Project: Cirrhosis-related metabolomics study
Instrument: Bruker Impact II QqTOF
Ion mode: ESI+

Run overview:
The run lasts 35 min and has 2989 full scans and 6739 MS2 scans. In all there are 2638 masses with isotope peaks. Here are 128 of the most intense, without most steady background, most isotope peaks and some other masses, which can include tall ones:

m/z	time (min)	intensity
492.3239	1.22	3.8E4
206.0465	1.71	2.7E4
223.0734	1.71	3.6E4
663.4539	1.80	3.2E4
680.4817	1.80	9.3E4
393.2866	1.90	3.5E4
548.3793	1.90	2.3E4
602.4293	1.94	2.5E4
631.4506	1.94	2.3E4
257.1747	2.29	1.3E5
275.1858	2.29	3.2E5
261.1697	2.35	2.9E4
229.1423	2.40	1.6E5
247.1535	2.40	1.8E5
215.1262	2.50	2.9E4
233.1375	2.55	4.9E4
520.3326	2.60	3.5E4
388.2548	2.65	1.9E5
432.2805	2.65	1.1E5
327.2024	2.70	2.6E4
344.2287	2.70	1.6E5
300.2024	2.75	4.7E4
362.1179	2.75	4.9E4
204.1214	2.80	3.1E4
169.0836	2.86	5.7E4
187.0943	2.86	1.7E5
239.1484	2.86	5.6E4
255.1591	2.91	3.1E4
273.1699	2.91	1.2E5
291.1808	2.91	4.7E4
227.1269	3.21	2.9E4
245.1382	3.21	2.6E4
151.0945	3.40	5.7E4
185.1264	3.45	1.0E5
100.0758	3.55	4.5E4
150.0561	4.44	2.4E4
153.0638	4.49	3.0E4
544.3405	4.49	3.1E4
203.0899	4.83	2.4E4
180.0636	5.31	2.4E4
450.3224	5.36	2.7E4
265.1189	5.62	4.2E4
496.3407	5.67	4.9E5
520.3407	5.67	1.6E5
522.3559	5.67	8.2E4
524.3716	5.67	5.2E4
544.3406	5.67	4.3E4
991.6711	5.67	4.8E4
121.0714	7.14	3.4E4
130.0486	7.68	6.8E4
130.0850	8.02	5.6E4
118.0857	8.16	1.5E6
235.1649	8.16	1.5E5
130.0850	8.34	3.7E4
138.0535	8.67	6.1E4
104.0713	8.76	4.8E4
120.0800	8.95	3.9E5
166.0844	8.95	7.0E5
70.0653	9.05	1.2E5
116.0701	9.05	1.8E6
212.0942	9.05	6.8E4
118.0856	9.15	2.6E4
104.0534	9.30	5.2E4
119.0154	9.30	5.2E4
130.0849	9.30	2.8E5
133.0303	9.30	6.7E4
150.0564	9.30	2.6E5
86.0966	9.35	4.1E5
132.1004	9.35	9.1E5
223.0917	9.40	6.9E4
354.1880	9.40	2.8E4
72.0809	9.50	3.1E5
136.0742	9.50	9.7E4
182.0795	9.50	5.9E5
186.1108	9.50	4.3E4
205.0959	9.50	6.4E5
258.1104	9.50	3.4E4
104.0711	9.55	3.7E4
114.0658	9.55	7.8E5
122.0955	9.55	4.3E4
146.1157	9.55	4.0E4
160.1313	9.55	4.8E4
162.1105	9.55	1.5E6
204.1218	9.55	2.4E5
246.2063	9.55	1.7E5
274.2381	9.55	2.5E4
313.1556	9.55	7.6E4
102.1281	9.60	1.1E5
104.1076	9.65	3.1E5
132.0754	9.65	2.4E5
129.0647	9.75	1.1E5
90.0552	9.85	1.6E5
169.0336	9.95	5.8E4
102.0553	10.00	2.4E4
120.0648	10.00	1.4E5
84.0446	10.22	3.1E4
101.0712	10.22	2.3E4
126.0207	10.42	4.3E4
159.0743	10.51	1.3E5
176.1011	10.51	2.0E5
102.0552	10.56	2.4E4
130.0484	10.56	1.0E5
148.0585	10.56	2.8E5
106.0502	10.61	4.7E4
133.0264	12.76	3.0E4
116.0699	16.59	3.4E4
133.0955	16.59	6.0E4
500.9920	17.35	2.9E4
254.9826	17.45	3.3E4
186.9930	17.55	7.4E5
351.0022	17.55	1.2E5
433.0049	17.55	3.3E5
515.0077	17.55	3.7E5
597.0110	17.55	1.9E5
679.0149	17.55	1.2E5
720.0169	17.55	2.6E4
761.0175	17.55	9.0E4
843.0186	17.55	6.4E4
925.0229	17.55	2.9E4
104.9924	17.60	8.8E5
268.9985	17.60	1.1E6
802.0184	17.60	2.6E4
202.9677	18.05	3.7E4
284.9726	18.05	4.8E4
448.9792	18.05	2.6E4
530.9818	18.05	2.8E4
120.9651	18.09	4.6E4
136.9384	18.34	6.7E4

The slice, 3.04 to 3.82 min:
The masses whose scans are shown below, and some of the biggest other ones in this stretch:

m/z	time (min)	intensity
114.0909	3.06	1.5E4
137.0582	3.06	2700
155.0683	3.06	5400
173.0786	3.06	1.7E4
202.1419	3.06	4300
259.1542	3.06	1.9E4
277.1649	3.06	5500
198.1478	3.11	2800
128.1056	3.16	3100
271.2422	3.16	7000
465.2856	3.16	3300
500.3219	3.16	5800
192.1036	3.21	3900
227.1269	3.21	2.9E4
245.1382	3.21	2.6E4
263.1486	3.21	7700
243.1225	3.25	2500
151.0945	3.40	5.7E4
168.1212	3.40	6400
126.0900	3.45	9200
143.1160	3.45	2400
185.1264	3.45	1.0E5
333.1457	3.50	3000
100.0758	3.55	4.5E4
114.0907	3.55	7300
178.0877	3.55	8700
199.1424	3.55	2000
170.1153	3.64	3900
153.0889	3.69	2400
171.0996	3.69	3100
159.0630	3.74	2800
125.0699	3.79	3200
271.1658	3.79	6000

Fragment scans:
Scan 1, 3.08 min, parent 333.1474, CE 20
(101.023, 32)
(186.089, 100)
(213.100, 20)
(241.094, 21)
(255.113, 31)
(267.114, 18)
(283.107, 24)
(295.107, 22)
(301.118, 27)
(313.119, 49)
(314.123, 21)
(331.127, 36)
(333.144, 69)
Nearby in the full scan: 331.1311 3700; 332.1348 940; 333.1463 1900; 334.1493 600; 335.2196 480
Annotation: Likely formula C17H20N2O5 ([M+H]+, ion C17H21N2O5+). This scan alone may not settle the call. Confidence 0.89.
Fragment ions: m/z 101.023 C4H5O3+; m/z 186.089 C12H12NO+; m/z 213.100 C13H13N2O+; m/z 255.113 C15H15N2O2+; m/z 267.114 C16H15N2O2+; m/z 283.107 C16H15N2O3+; m/z 301.118 C16H17N2O4+; m/z 333.144 C17H21N2O5+ precursor

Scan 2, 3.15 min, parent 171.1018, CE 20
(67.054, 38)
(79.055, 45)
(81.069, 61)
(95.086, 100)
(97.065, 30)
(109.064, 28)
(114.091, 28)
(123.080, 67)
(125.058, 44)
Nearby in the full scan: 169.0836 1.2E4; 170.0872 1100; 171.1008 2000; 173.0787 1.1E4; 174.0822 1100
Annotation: Likely formula C9H14O3 ([M+H]+, ion C9H15O3+). Confidence 0.84.
Fragment ions: m/z 67.054 C5H7+; m/z 79.055 C6H7+; m/z 81.069 C6H9+; m/z 95.086 C7H11+; m/z 97.065 C6H9O+; m/z 109.064 C7H9O+; m/z 123.080 C8H11O+; m/z 125.058 C7H9O2+

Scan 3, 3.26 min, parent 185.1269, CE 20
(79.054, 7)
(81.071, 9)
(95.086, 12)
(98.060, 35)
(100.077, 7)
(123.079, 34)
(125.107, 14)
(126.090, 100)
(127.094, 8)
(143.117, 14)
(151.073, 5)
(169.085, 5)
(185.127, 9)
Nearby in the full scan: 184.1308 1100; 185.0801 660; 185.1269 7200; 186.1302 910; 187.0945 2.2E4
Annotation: Likely formula C9H16N2O2 ([M+H]+, ion C9H17N2O2+). Confidence 0.78.
Chance of each structure for C9H16N2O2 [M+H]+: N-[3-(2-oxopyrrolidin-1-yl)propyl]acetamide, CC(=O)NCCCN1CCCC1=O 0.48; other 0.52
Fragment ions: m/z 79.054 C6H7+; m/z 81.071 C6H9+; m/z 95.086 C7H11+; m/z 98.060 C5H8NO+; m/z 100.077 C5H10NO+; m/z 123.079 C8H11O+; m/z 125.107 C7H13N2+; m/z 126.090 C7H12NO+; m/z 143.117 C7H15N2O+; m/z 185.127 C9H17N2O2+ precursor

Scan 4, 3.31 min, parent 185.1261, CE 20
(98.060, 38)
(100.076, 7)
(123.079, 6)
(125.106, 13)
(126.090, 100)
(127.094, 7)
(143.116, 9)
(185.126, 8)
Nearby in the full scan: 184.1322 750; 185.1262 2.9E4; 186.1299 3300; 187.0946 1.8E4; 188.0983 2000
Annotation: [M+H]+ of C9H16N2O2, probably N-[3-(2-oxopyrrolidin-1-yl)propyl]acetamide, CC(=O)NCCCN1CCCC1=O. Confidence 0.77.
Chance of each structure for C9H16N2O2 [M+H]+: N-[3-(2-oxopyrrolidin-1-yl)propyl]acetamide, CC(=O)NCCCN1CCCC1=O 0.77; other 0.23
Fragment ions: m/z 98.060 C5H8NO+; m/z 100.076 C5H10NO+; m/z 123.079 C8H11O+; m/z 125.106 C7H13N2+; m/z 126.090 C7H12NO+ (piece *CCCN1CCCC1=O); m/z 143.116 C7H15N2O+

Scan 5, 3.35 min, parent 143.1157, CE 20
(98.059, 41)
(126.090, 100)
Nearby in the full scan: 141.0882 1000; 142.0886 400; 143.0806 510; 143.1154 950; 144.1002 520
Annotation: Appears at about the same time as scan 3, which has this ion among its fragments, so it may be a piece formed before the scan. Without that clue: Composition C7H15N2O+; not identified further. Confidence 1.00.
Fragment ions: m/z 98.059 C5H8NO+; m/z 126.090 C7H12NO+

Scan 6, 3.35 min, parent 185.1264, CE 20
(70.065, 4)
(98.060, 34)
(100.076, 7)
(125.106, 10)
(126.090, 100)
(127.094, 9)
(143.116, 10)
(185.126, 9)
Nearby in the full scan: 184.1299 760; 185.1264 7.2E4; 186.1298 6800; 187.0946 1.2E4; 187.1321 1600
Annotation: [M+H]+ of C9H16N2O2, probably N-[3-(2-oxopyrrolidin-1-yl)propyl]acetamide, CC(=O)NCCCN1CCCC1=O. Confidence 0.78.
Chance of each structure for C9H16N2O2 [M+H]+: N-[3-(2-oxopyrrolidin-1-yl)propyl]acetamide, CC(=O)NCCCN1CCCC1=O 0.78; other 0.22
Fragment ions: m/z 70.065 C4H8N+ pyrrolinium (proline/pyrrolidine immonium); m/z 98.060 C5H8NO+; m/z 100.076 C5H10NO+; m/z 125.106 C7H13N2+; m/z 126.090 C7H12NO+ (piece *CCCN1CCCC1=O); m/z 143.116 C7H15N2O+; m/z 185.126 C9H17N2O2+ precursor

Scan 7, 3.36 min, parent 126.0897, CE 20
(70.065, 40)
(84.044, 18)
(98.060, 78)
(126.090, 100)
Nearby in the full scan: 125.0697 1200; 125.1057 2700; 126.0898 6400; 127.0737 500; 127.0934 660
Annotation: Elutes with scan 4, which has this ion among its fragments, so it may be a piece broken off in the ion source. Without that clue: Composition C7H12NO+; not identified further. Confidence 0.99.
Fragment ions: m/z 70.065 C4H8N+; m/z 84.044 C4H6NO+; m/z 98.060 C5H8NO+; m/z 126.090 C7H12NO+ precursor

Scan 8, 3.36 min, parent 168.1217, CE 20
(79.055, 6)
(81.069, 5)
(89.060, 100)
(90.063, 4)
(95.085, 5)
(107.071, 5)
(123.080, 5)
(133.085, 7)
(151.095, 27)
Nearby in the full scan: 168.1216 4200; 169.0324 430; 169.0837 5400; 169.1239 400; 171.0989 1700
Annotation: [M+NH4]+ of C6H14O4, probably Triethylene glycol, OCCOCCOCCO. This scan alone may not settle the call. Confidence 0.73.
Chance of each structure for C6H14O4 [M+NH4]+: Triethylene glycol, OCCOCCOCCO 0.73; other 0.27
Fragment ions: m/z 79.055 C6H7+; m/z 89.060 C4H9O2+ (piece *CCOCCO); m/z 107.071 C4H11O3+ (piece *OCCOCCO); m/z 133.085 C6H13O3+; m/z 151.095 C6H15O4+

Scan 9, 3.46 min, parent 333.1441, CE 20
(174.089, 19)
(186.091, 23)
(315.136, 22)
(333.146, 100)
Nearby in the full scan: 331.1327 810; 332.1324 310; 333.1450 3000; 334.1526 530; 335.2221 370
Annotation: Best ion formula, uncertain: C17H21N2O5+. This scan alone may not settle the call. Confidence 0.87.
Fragment ions: m/z 174.089 C11H12NO+; m/z 186.091 C12H12NO+; m/z 315.136 C17H19N2O4+; m/z 333.146 C17H21N2O5+ precursor

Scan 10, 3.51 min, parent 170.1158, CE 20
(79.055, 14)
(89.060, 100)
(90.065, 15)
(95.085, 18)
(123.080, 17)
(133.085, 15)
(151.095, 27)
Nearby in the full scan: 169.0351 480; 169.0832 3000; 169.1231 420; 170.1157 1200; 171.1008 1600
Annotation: Composition C9H16NO2+; not identified further. Confidence 0.94.
Fragment ions: m/z 79.055 C6H7+; m/z 95.085 C7H11+; m/z 123.080 C8H11O+

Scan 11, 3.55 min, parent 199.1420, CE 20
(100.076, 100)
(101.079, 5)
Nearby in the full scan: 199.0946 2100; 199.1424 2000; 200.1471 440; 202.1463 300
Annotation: Composition C10H19N2O2+; not identified further. Confidence 0.98. The spectrum may be mixed.
Fragment ions: m/z 100.076 C5H10NO+

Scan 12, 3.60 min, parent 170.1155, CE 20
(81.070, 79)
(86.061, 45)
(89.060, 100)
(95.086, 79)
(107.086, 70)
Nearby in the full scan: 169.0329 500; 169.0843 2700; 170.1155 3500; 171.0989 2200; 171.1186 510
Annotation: Composition C9H16NO2+; not identified further. This scan alone may not settle the call. Confidence 0.94.
Fragment ions: m/z 81.070 C6H9+; m/z 86.061 C4H8NO+; m/z 95.086 C7H11+; m/z 107.086 C8H11+

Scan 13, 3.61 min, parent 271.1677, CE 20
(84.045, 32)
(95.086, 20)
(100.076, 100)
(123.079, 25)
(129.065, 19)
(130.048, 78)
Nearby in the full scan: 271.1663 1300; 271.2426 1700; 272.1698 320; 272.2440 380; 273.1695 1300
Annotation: Likely formula C13H22N2O4 ([M+H]+, ion C13H23N2O4+). Confidence 0.85. Class: Carboxylic acids and derivatives. This scan alone may not settle the call. The spectrum may be mixed.
Fragment ions: m/z 84.045 C4H6NO+; m/z 95.086 C7H11+; m/z 100.076 C5H10NO+; m/z 123.079 C8H11O+; m/z 129.065 C5H9N2O2+; m/z 130.048 C5H8NO3+

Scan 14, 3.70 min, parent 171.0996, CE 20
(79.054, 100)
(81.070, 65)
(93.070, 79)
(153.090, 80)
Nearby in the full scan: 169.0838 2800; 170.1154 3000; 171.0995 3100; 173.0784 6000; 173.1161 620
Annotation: Likely formula C9H14O3 ([M+H]+, ion C9H15O3+). This scan alone may not settle the call. Confidence 0.83.
Fragment ions: m/z 79.054 C6H7+; m/z 81.070 C6H9+; m/z 93.070 C7H9+; m/z 153.090 C9H13O2+

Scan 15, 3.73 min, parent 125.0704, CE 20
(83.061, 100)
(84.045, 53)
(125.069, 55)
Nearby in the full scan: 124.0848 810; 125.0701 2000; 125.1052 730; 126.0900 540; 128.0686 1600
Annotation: Composition C6H9N2O+; not identified further. Confidence 0.99.
Fragment ions: m/z 83.061 C4H7N2+; m/z 84.045 C4H6NO+; m/z 125.069 C6H9N2O+ precursor

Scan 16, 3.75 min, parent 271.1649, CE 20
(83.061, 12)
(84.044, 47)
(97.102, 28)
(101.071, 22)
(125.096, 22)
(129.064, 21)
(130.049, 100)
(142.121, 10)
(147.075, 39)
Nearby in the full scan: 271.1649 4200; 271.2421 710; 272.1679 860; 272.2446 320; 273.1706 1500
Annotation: Likely formula C13H22N2O4 ([M+H]+, ion C13H23N2O4+). Confidence 0.93.
Fragment ions: m/z 83.061 C4H7N2+; m/z 84.044 C4H6NO+; m/z 97.102 C7H13+; m/z 101.071 C4H9N2O+; m/z 125.096 C8H13O+; m/z 129.064 C5H9N2O2+; m/z 130.049 C5H8NO3+; m/z 142.121 C8H16NO+; m/z 147.075 C5H11N2O3+

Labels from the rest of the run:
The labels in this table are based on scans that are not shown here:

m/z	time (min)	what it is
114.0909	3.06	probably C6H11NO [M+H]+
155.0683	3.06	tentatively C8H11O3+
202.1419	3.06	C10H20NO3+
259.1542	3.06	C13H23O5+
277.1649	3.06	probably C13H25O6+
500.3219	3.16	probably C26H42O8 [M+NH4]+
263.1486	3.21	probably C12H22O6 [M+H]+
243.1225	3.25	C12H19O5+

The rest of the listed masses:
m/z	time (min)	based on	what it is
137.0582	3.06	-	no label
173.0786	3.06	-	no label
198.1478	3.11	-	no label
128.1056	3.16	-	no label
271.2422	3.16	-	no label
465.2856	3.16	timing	probably [M+H-H2O]+ of the molecule that gives 500.3219 (C26H42O8)
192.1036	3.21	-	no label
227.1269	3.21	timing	probably [M+H-2H2O]+ of the molecule that gives 263.1486 (C12H22O6)
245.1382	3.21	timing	probably [M+H-H2O]+ of the molecule that gives 263.1486 (C12H22O6)
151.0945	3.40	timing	probably [M+H]+ of the molecule that gives 168.1212 (likely Triethylene glycol), usually a lab contaminant
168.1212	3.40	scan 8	likely Triethylene glycol, C6H14O4 [M+NH4]+, usually a lab contaminant
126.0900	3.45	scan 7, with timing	C7H12NO+, probably an in-source fragment of the molecule that gives 185.1264 (likely N-[3-(2-oxopyrrolidin-1-yl)propyl]acetamide)
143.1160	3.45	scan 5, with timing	C7H15N2O+, probably an in-source fragment of the molecule that gives 185.1264 (likely N-[3-(2-oxopyrrolidin-1-yl)propyl]acetamide)
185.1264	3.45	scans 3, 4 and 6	likely N-[3-(2-oxopyrrolidin-1-yl)propyl]acetamide, C9H16N2O2 [M+H]+
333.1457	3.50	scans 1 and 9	probably C17H20N2O5 [M+H]+
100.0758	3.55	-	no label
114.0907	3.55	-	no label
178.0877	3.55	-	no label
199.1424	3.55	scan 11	C10H19N2O2+ (the spectrum may be mixed)
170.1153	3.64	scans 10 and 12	C9H16NO2+
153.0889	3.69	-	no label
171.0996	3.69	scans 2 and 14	probably C9H14O3 [M+H]+
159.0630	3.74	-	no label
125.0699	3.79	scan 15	C6H9N2O+
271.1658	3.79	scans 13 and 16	probably C13H22N2O4 [M+H]+ (the spectrum may be mixed)

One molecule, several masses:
- At 3.16 min, 2 masses probably come from one molecule, C26H42O8: 500.3219 [M+NH4]+ and 465.2856 [M+H-H2O]+.
- At 3.21 min, 3 masses probably come from one molecule, C12H22O6: 263.1486 [M+H]+, 245.1382 [M+H-H2O]+ and 227.1269 [M+H-2H2O]+.
- At 3.40 min, 2 masses probably come from one molecule, likely Triethylene glycol (C6H14O4), usually a lab contaminant: 168.1212 [M+NH4]+ and 151.0945 [M+H]+.
- At 3.45 min, 3 masses probably come from one molecule, likely N-[3-(2-oxopyrrolidin-1-yl)propyl]acetamide (C9H16N2O2): 185.1264 [M+H]+, 126.0900 fragment and 143.1160 fragment.